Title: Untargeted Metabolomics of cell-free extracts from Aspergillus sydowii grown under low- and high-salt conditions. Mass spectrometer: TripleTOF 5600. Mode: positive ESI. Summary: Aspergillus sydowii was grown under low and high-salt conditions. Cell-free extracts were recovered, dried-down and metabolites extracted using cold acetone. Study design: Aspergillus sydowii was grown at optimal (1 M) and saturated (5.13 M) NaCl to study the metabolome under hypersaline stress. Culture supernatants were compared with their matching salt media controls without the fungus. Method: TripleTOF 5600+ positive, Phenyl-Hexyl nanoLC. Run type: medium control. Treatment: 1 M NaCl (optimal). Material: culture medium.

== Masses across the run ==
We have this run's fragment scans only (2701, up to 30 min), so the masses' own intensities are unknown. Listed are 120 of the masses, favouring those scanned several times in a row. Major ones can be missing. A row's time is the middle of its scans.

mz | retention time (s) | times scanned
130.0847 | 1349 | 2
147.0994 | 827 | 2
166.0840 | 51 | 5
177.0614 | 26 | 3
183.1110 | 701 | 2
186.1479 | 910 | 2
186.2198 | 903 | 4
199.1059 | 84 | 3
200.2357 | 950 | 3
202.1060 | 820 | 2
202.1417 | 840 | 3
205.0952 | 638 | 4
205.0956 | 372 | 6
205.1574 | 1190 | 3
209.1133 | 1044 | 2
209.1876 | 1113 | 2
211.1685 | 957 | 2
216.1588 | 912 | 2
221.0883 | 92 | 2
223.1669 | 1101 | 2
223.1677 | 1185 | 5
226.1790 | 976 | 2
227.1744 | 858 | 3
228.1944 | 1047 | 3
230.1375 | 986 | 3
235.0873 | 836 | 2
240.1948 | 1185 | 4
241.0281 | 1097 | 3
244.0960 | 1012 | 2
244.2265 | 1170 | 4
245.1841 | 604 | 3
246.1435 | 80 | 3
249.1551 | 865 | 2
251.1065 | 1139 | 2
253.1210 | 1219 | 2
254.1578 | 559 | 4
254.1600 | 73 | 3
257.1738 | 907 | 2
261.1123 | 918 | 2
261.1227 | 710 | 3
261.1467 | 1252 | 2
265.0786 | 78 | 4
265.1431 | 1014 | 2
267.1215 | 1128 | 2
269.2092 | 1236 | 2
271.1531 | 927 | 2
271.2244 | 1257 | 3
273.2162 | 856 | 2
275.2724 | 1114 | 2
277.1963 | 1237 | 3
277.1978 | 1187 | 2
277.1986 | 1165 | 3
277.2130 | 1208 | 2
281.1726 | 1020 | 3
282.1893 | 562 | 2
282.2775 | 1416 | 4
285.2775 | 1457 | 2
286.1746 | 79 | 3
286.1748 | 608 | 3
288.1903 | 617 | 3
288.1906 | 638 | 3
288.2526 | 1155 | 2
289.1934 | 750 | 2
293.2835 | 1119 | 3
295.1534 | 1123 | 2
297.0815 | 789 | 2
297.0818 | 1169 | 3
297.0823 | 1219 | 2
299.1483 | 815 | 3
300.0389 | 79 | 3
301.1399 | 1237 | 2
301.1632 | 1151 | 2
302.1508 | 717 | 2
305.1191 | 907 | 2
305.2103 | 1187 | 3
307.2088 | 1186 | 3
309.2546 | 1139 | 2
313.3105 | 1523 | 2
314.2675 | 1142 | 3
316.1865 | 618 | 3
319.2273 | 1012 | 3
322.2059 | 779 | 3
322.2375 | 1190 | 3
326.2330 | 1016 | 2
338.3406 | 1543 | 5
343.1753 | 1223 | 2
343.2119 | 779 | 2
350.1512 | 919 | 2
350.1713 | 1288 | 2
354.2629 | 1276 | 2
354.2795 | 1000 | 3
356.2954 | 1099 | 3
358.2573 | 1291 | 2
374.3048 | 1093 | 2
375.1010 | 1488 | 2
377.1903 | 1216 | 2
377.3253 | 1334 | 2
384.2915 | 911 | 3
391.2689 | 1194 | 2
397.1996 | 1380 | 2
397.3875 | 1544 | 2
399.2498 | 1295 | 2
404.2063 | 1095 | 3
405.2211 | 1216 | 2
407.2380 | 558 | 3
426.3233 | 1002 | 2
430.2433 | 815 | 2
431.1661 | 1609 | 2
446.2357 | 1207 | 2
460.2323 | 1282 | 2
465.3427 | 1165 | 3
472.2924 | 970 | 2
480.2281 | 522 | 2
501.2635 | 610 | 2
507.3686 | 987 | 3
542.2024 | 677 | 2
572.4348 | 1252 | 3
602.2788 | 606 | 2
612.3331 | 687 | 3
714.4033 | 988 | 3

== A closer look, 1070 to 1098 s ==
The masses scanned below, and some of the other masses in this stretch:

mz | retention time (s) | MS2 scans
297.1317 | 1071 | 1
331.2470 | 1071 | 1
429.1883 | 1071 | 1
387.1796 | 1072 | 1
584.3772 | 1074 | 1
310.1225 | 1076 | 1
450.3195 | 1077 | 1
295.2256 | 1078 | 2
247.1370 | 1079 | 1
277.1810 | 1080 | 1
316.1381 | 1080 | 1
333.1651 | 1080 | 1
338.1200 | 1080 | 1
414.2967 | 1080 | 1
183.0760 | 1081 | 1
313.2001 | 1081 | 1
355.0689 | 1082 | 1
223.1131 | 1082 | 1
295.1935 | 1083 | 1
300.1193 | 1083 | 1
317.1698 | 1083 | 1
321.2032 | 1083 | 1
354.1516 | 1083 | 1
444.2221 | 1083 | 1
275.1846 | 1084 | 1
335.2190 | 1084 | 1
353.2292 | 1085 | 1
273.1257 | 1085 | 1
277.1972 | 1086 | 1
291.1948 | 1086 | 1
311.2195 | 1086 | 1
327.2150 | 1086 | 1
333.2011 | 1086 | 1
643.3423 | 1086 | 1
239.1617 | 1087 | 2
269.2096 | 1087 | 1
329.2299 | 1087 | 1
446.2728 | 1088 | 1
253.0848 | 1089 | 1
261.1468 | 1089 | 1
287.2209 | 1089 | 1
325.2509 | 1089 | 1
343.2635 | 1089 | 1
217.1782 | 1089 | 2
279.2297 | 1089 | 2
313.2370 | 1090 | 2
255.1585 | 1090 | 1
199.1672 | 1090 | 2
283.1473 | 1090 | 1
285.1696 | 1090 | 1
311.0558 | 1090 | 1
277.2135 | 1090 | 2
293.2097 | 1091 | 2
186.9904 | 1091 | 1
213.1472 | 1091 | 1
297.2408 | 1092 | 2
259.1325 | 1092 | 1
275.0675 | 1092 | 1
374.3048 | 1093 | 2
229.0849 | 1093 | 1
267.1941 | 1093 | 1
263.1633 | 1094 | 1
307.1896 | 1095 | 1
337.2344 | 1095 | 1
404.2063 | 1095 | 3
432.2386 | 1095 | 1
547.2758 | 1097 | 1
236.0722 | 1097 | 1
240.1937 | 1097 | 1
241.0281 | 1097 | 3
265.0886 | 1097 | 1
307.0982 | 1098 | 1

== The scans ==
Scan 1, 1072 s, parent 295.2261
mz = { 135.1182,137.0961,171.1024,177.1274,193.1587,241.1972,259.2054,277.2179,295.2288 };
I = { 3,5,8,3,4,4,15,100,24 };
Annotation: Ion C18H31O3+, likely [M+H]+ of C18H30O3; structure open.
Peak formulas, by exact mass: 295.2288 C18H31O3+ (precursor); 277.2179 C18H29O2+ (loss of H2O); 259.2054 C18H27O+ (loss of 2 H2O); 241.1972 C18H25+ (loss of 3 H2O); 171.1024 C9H15O3+ (loss of C9H16); 137.0961 C9H13O+ (loss of C9H18O2)

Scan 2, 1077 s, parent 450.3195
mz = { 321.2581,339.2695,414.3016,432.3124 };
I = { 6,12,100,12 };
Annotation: Glycoursodeoxycholic acid, CC(CCC(=O)NCC(=O)O)C1CCC2C3C(O)CC4CC(O)CCC4(C)C3CCC12C or a close isomer (C26H43NO5, [M+H]+). Likely class: Steroids and steroid derivatives.
Peak formulas, by exact mass: 432.3124 C26H42NO4+ (loss of H2O); 414.3016 C26H40NO3+ (loss of 2 H2O); 339.2695 C24H35O+; 321.2581 C24H33+

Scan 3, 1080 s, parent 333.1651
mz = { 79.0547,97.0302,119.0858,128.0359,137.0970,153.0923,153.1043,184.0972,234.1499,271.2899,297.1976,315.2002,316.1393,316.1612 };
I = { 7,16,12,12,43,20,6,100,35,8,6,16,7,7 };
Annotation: Ion formula probably C17H26NaO5+. Another ion of the same compound would help confirm this.

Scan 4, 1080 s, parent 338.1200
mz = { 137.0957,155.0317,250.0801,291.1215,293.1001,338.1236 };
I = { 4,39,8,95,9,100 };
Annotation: Ion C14H21NNaO7+, likely [M+Na]+ of C14H21NO7; structure open.

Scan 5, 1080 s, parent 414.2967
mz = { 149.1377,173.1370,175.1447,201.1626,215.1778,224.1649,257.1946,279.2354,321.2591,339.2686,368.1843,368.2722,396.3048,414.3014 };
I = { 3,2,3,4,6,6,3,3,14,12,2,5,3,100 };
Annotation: Ion formula probably C26H40NO3+.
Peak formulas, by exact mass: 414.3014 C26H40NO3+ (precursor); 339.2686 C24H35O+ (loss of C2H5NO2); 321.2591 C24H33+ (loss of C2H7NO3); 279.2354 C18H31O2+ (loss of C8H9NO); 224.1649 C13H22NO2+ (loss of C13H18O); 201.1626 C15H21+

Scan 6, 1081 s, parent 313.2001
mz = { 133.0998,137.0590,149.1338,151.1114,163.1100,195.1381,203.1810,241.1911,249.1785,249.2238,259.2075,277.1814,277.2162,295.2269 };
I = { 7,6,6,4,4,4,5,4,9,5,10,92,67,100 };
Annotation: Ion formula probably C17H29O5+. Another ion of the same compound would help confirm this. Much of the strong signal is not assigned to this ion.

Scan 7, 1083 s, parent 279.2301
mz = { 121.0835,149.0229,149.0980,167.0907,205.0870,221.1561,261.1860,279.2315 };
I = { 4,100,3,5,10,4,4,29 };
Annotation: Ion formula probably C18H31O2+. Another ion of the same compound would help confirm this. Much of the strong signal is not assigned to this ion.

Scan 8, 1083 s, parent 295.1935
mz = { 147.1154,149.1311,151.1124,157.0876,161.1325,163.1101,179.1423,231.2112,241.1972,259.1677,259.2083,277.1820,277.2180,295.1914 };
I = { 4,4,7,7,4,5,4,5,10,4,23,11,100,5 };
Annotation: Ion formula probably C17H27O4+. Much of the strong signal is not assigned to this ion.

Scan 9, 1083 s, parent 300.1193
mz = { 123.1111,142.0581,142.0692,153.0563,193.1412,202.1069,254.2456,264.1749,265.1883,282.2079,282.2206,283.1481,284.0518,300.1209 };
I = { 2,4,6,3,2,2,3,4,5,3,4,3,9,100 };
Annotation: Composition C15H19NNaO4+; not identified further. Another ion of the same compound would help confirm this.

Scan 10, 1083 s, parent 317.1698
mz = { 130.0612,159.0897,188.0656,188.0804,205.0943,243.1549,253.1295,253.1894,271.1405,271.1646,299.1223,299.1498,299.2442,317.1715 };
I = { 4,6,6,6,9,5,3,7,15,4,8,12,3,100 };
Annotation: Ion formula probably C17H26NaO4+. Another ion of the same compound would help confirm this.

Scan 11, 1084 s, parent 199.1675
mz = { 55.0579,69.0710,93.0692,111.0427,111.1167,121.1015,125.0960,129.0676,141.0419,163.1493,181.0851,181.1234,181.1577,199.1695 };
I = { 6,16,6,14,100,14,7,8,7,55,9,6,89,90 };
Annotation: Ion C12H23O2+, likely [M+H]+ of C12H22O2; structure open.
Peak formulas, by exact mass: 199.1695 C12H23O2+ (precursor); 181.1577 C12H21O+ (loss of H2O); 163.1493 C12H19+ (loss of 2 H2O); 125.0960 C8H13O+ (loss of C4H10O); 121.1015 C9H13+; 111.1167 C8H15+ (loss of C4H8O2); 93.0692 C7H9+; 69.0710 C5H9+ (loss of C7H14O2)

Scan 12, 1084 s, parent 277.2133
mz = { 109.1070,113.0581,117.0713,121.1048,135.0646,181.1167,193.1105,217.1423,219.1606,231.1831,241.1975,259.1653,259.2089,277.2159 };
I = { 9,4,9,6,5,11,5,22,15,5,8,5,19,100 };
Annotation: Ion formula probably C18H29O2+. Another ion of the same compound would help confirm this.

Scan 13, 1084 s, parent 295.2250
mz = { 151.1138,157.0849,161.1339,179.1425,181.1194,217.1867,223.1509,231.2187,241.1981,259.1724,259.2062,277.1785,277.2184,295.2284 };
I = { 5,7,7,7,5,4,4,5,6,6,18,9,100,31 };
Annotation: Ion C18H31O3+, likely [M+H]+ of C18H30O3; structure open. Likely class: Fatty Acyls.
Peak formulas, by exact mass: 295.2284 C18H31O3+ (precursor); 277.2184 C18H29O2+ (loss of H2O); 259.2062 C18H27O+ (loss of 2 H2O); 241.1981 C18H25+ (loss of 3 H2O); 179.1425 C12H19O+ (loss of C6H12O2); 161.1339 C12H17+ (loss of C6H14O3); 157.0849 C8H13O3+ (loss of C10H18); 151.1138 C10H15O+ (loss of C8H16O2)

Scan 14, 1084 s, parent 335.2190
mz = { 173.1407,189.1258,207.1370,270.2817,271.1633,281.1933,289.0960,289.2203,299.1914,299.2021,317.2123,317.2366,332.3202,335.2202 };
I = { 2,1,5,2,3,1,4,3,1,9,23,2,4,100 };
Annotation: Ion formula probably C20H31O4+.
Peak formulas, by exact mass: 335.2202 C20H31O4+ (precursor); 317.2123 C20H29O3+ (loss of H2O); 299.2021 C20H27O2+ (loss of 2 H2O); 289.2203 C19H29O2+ (loss of CH2O2); 281.1933 C20H25O+ (loss of 3 H2O); 207.1370 C13H19O2+ (loss of C7H12O2)

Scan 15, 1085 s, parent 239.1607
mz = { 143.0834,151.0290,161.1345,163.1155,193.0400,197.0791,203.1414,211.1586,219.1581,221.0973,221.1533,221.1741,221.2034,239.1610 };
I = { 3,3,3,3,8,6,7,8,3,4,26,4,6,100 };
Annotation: Composition C12H24NaO3+; not identified further. Another ion of the same compound would help confirm this.

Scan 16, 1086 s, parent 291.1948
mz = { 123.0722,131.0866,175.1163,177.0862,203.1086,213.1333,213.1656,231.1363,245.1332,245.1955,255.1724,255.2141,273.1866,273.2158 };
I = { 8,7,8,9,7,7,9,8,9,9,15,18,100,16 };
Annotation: Ion formula probably C18H27O3+.
Peak formulas, by exact mass: 273.1866 C18H25O2+ (loss of H2O); 213.1656 C16H21+ (loss of C2H6O3); 203.1086 C13H15O2+ (loss of C5H12O); 131.0866 C10H11+ (loss of C8H16O3)

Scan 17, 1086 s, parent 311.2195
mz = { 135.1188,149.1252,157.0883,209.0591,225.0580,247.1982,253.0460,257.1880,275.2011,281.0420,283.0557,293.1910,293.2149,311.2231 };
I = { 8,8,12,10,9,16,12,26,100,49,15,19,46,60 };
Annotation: Ion C18H31O4+, likely [M+H]+ of C18H30O4; structure open. This scan alone may not settle the call.
Peak formulas, by exact mass: 311.2231 C18H31O4+ (precursor); 293.2149 C18H29O3+ (loss of H2O); 275.2011 C18H27O2+ (loss of 2 H2O); 157.0883 C8H13O3+ (loss of C10H18O); 135.1188 C10H15+ (loss of C8H16O4)

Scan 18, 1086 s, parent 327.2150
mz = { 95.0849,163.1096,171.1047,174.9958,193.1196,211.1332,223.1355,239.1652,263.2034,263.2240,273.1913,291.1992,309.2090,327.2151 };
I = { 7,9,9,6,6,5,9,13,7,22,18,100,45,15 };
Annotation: Ion formula probably C18H31O5+. Another ion of the same compound would help confirm this.
Peak formulas, by exact mass: 327.2151 C18H31O5+ (precursor); 309.2090 C18H29O4+ (loss of H2O); 291.1992 C18H27O3+ (loss of 2 H2O); 263.2034 C17H27O2+ (loss of CH2O2 + H2O); 239.1652 C14H23O3+ (loss of C4H8O2); 223.1355 C13H19O3+ (loss of C5H12O2); 211.1332 C12H19O3+ (loss of C6H12O2); 95.0849 C7H11+

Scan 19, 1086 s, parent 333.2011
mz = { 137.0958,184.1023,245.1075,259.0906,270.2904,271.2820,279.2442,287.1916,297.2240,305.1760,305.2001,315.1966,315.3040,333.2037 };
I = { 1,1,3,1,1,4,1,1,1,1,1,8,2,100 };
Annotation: Composition C18H30NaO4+; not identified further. Another ion of the same compound would help confirm this.

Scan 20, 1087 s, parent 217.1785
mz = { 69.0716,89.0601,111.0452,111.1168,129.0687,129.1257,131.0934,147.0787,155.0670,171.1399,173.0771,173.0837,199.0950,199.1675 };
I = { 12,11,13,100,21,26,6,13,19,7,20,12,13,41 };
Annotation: Ion C12H25O3+, likely [M+H]+ of C12H24O3; structure open.

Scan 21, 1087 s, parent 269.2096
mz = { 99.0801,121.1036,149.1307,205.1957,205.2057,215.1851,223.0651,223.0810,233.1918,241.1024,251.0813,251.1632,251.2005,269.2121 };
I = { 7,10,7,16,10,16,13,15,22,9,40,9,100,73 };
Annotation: Ion formula probably C16H29O3+.
Peak formulas, by exact mass: 269.2121 C16H29O3+ (precursor); 251.2005 C16H27O2+ (loss of H2O); 233.1918 C16H25O+ (loss of 2 H2O); 205.1957 C15H25+ (loss of CH2O2 + H2O); 121.1036 C9H13+ (loss of C7H16O3); 99.0801 C6H11O+ (loss of C10H18O2)

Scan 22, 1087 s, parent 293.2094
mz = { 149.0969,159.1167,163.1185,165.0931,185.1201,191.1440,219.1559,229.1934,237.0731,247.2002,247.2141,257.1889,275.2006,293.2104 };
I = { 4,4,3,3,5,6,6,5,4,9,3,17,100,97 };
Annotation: Ion C18H29O3+, likely [M+H]+ of C18H28O3; structure open.
Peak formulas, by exact mass: 293.2104 C18H29O3+ (precursor); 275.2006 C18H27O2+ (loss of H2O); 257.1889 C18H25O+ (loss of 2 H2O); 191.1440 C13H19O+ (loss of C5H10O2); 185.1201 C10H17O3+ (loss of C8H12); 159.1167 C12H15+ (loss of C6H14O3)

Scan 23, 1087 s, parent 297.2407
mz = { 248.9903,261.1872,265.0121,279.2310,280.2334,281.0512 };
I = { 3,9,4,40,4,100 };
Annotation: Reads as siloxane background ion.

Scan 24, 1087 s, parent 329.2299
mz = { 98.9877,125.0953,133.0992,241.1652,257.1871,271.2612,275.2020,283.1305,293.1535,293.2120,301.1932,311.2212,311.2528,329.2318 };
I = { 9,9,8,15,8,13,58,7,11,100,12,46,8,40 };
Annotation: Ion formula probably C18H33O5+.
Chance of each structure for C18H34O6 [M+H-H2O]+: Phloionic acid, O=C(O)CCCCCCCC(O)C(O)CCCCCCCC(=O)O 19%; other 81%
Peak formulas, by exact mass: 329.2318 C18H33O5+ (precursor); 311.2212 C18H31O4+ (loss of H2O); 293.2120 C18H29O3+ (loss of 2 H2O); 275.2020 C18H27O2+ (loss of 3 H2O); 125.0953 C8H13O+

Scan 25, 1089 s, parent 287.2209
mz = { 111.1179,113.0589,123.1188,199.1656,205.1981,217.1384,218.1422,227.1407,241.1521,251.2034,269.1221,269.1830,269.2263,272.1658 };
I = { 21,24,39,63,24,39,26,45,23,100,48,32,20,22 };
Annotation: Ion formula probably C16H31O4+. This scan alone may not settle the call.

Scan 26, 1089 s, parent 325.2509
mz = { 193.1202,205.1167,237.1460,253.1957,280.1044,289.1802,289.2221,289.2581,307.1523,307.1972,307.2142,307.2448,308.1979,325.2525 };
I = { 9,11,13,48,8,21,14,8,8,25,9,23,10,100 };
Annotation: Ion formula probably C23H33O+. Another ion of the same compound would help confirm this.

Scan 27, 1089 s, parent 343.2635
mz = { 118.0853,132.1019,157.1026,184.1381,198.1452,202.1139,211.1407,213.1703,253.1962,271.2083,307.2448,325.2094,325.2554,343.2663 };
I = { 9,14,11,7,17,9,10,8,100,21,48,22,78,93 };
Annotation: Ion formula probably C23H35O2+.
Peak formulas, by exact mass: 343.2663 C23H35O2+ (precursor); 325.2554 C23H33O+ (loss of H2O); 307.2448 C23H31+ (loss of 2 H2O); 271.2083 C19H27O+ (loss of C4H8O); 253.1962 C19H25+ (loss of C4H10O2); 157.1026 C12H13+ (loss of C11H22O2)

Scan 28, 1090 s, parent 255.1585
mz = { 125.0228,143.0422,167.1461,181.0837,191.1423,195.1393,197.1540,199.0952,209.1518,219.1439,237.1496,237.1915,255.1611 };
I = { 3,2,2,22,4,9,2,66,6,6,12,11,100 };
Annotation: Ion C14H23O4+, likely [M+H]+ of C14H22O4; structure open.
Chance of each structure for C14H22O4 [M+H]+: dibutyl hex-3-ynedioate, CCCCOC(=O)CC#CCC(=O)OCCCC 6%; dibutyl 2,3-dimethylidenebutanedioate, C=C(C(=C)C(=O)OCCCC)C(=O)OCCCC 5%; other 89%
Peak formulas, by exact mass: 255.1611 C14H23O4+ (precursor); 237.1496 C14H21O3+ (loss of H2O); 199.0952 C10H15O4+ (loss of C4H8); 195.1393 C12H19O2+ (loss of C2H4O2); 191.1423 C13H19O+ (loss of CH2O2 + H2O); 125.0228 C6H5O3+ (loss of C8H18O)

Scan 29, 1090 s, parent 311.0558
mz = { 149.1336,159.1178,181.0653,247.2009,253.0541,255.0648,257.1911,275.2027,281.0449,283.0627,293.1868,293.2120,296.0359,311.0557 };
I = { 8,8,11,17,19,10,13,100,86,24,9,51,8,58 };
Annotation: Ion formula probably C17H11O6+.

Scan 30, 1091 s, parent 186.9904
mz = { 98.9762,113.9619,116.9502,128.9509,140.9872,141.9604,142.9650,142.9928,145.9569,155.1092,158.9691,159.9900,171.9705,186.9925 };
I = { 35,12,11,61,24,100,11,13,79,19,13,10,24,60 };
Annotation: Reads as inorganic or metal-containing ion.

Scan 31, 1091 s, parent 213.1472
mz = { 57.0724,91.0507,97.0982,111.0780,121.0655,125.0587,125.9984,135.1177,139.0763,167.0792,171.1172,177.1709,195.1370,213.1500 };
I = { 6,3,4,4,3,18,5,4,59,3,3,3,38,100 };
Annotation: Ion formula probably C12H21O3+.
Chance of each structure for C12H20O3 [M+H]+: Dihydrojasmonic Acid, CCCCCC1C(=O)CCC1CC(=O)O 6%; 5-hexyl-4-hydroxy-3,5-dimethylfuran-2-one, CCCCCCC1(C)OC(=O)C(C)=C1O 5%; 5-hexyl-4-hydroxy-2-methyl-2,3-dihydropyran-6-one, CCCCCCC1=C(O)CC(C)OC1=O 5%; 4-(1-hydroxyoctyl)-2H-furan-5-one, CCCCCCCC(O)C1=CCOC1=O 3%; other 81%
Peak formulas, by exact mass: 213.1500 C12H21O3+ (precursor); 195.1370 C12H19O2+ (loss of H2O); 139.0763 C8H11O2+ (loss of C4H10O); 135.1177 C10H15+ (loss of C2H6O3); 125.0587 C7H9O2+ (loss of C5H12O)

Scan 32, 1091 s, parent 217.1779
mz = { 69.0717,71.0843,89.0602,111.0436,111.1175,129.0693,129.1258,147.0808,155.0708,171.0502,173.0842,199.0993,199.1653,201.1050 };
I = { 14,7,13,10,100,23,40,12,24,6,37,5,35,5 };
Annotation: Ion C12H25O3+, likely [M+H]+ of C12H24O3; structure open.

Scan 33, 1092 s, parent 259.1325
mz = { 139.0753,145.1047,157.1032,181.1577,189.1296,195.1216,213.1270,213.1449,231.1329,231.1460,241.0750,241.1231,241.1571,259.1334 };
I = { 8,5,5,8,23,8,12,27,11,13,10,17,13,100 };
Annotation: Ion formula probably C16H19O3+.

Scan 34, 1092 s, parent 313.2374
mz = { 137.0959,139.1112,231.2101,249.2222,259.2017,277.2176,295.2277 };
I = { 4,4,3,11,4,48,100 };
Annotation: Ion formula probably C18H33O4+. Another ion of the same compound would help confirm this.
Peak formulas, by exact mass: 295.2277 C18H31O3+ (loss of H2O); 277.2176 C18H29O2+ (loss of 2 H2O); 249.2222 C17H29O+ (loss of CH2O2 + H2O); 139.1112 C9H15O+ (loss of C9H18O3); 137.0959 C9H13O+ (loss of C9H20O3)

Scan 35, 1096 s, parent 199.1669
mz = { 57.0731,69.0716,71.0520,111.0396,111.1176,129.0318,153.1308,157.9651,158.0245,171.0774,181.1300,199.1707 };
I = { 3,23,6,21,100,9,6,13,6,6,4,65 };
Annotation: Ion formula probably C12H23O2+. This scan alone may not settle the call.
Chance of each structure: 1-Octen-3-yl butyrate, C=CC(CCCCC)OC(=O)CCC as [M+H]+ 9%; CC(C)C(=O)OCC(C)(C)C(O)C(C)C as [M+H-H2O]+ 3%; other 88%
Peak formulas, by exact mass: 199.1707 C12H23O2+ (precursor); 111.1176 C8H15+ (loss of C4H8O2); 69.0716 C5H9+ (loss of C7H14O2)

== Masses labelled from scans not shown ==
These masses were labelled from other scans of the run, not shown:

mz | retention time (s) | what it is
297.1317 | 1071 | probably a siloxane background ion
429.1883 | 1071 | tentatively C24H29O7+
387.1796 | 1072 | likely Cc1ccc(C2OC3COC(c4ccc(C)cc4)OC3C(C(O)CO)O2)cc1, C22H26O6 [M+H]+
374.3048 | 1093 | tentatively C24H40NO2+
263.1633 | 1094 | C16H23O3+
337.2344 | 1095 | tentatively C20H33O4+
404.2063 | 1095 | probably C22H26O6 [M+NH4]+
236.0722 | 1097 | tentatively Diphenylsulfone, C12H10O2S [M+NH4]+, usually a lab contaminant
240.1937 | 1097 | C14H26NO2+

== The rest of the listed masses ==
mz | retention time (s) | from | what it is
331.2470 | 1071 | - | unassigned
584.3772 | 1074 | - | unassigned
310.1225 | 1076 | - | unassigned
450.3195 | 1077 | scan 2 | Glycoursodeoxycholic acid or an isomer, C26H43NO5 [M+H]+
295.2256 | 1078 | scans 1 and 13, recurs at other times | probably C18H30O3 [M+H]+ (perhaps background, or a peak's tail)
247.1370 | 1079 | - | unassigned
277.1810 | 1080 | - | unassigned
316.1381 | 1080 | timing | probably [M+H]+ of the molecule that gives 338.1200 (C14H21NO7)
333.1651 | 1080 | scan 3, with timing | tentatively C17H26NaO5+, though it may just be [M+NH4]+ of the molecule that gives 338.1200 (C14H21NO7)
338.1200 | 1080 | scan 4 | probably C14H21NO7 [M+Na]+
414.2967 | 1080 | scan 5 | tentatively C26H40NO3+
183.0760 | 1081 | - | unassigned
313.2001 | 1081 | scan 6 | tentatively C17H29O5+ (the spectrum may be mixed)
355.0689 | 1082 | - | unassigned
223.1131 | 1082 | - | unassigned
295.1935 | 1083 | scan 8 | tentatively C17H27O4+ (the spectrum may be mixed)
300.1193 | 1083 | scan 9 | probably C15H19NNaO4+
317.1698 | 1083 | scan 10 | tentatively C17H26NaO4+
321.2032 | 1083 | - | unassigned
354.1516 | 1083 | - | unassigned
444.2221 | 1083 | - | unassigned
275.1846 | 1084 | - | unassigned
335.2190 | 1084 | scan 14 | tentatively C20H31O4+
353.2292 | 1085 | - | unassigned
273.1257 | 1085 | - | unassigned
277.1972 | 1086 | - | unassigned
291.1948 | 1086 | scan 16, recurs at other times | tentatively C18H27O3+ (perhaps background, or a peak's tail)
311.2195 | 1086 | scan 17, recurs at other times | probably C18H30O4 [M+H]+ (perhaps background, or a peak's tail)
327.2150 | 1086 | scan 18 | tentatively C18H31O5+
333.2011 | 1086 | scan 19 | probably C18H30NaO4+
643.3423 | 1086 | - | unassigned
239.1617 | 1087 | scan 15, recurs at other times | probably C12H24NaO3+ (perhaps background, or a peak's tail)
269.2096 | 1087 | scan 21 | tentatively C16H29O3+
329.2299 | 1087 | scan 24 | tentatively C18H33O5+
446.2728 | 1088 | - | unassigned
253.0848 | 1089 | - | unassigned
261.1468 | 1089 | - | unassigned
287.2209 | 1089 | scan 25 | tentatively C16H31O4+
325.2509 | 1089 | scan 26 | tentatively C23H33O+
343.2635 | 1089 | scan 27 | tentatively C23H35O2+
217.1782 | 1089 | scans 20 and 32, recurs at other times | probably C12H24O3 [M+H]+ (perhaps background, or a peak's tail)
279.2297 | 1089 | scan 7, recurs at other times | tentatively C18H31O2+ (the spectrum may be mixed) (perhaps background, or a peak's tail)
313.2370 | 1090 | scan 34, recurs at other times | tentatively C18H33O4+ (perhaps background, or a peak's tail)
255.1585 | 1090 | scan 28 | probably C14H22O4 [M+H]+
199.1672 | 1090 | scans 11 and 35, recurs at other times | probably C12H22O2 [M+H]+ (perhaps background, or a peak's tail)
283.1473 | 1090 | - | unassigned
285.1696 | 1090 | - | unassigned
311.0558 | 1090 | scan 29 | tentatively C17H11O6+
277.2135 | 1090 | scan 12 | tentatively C18H29O2+
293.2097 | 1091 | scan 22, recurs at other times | probably C18H28O3 [M+H]+ (perhaps background, or a peak's tail)
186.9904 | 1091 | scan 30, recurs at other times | probably an inorganic or metal-containing ion (perhaps background, or a peak's tail)
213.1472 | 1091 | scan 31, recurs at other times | tentatively C12H21O3+ (perhaps background, or a peak's tail)
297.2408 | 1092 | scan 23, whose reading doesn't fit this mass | unassigned
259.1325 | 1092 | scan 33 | tentatively C16H19O3+
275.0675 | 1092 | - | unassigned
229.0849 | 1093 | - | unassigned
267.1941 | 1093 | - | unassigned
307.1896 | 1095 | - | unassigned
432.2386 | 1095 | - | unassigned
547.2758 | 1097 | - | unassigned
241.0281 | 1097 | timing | probably [M+Na]+ of the molecule that gives 236.0722 (tentatively Diphenylsulfone), usually a lab contaminant
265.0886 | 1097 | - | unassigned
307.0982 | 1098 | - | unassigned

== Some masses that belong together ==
- At 1080 s, 2 masses probably come from one molecule, C14H21NO7: 338.1200 [M+Na]+ and 316.1381 [M+H]+.
- At 1097 s, 2 masses probably come from one molecule, tentatively Diphenylsulfone (C12H10O2S), usually a lab contaminant: 236.0722 [M+NH4]+ and 241.0281 [M+Na]+.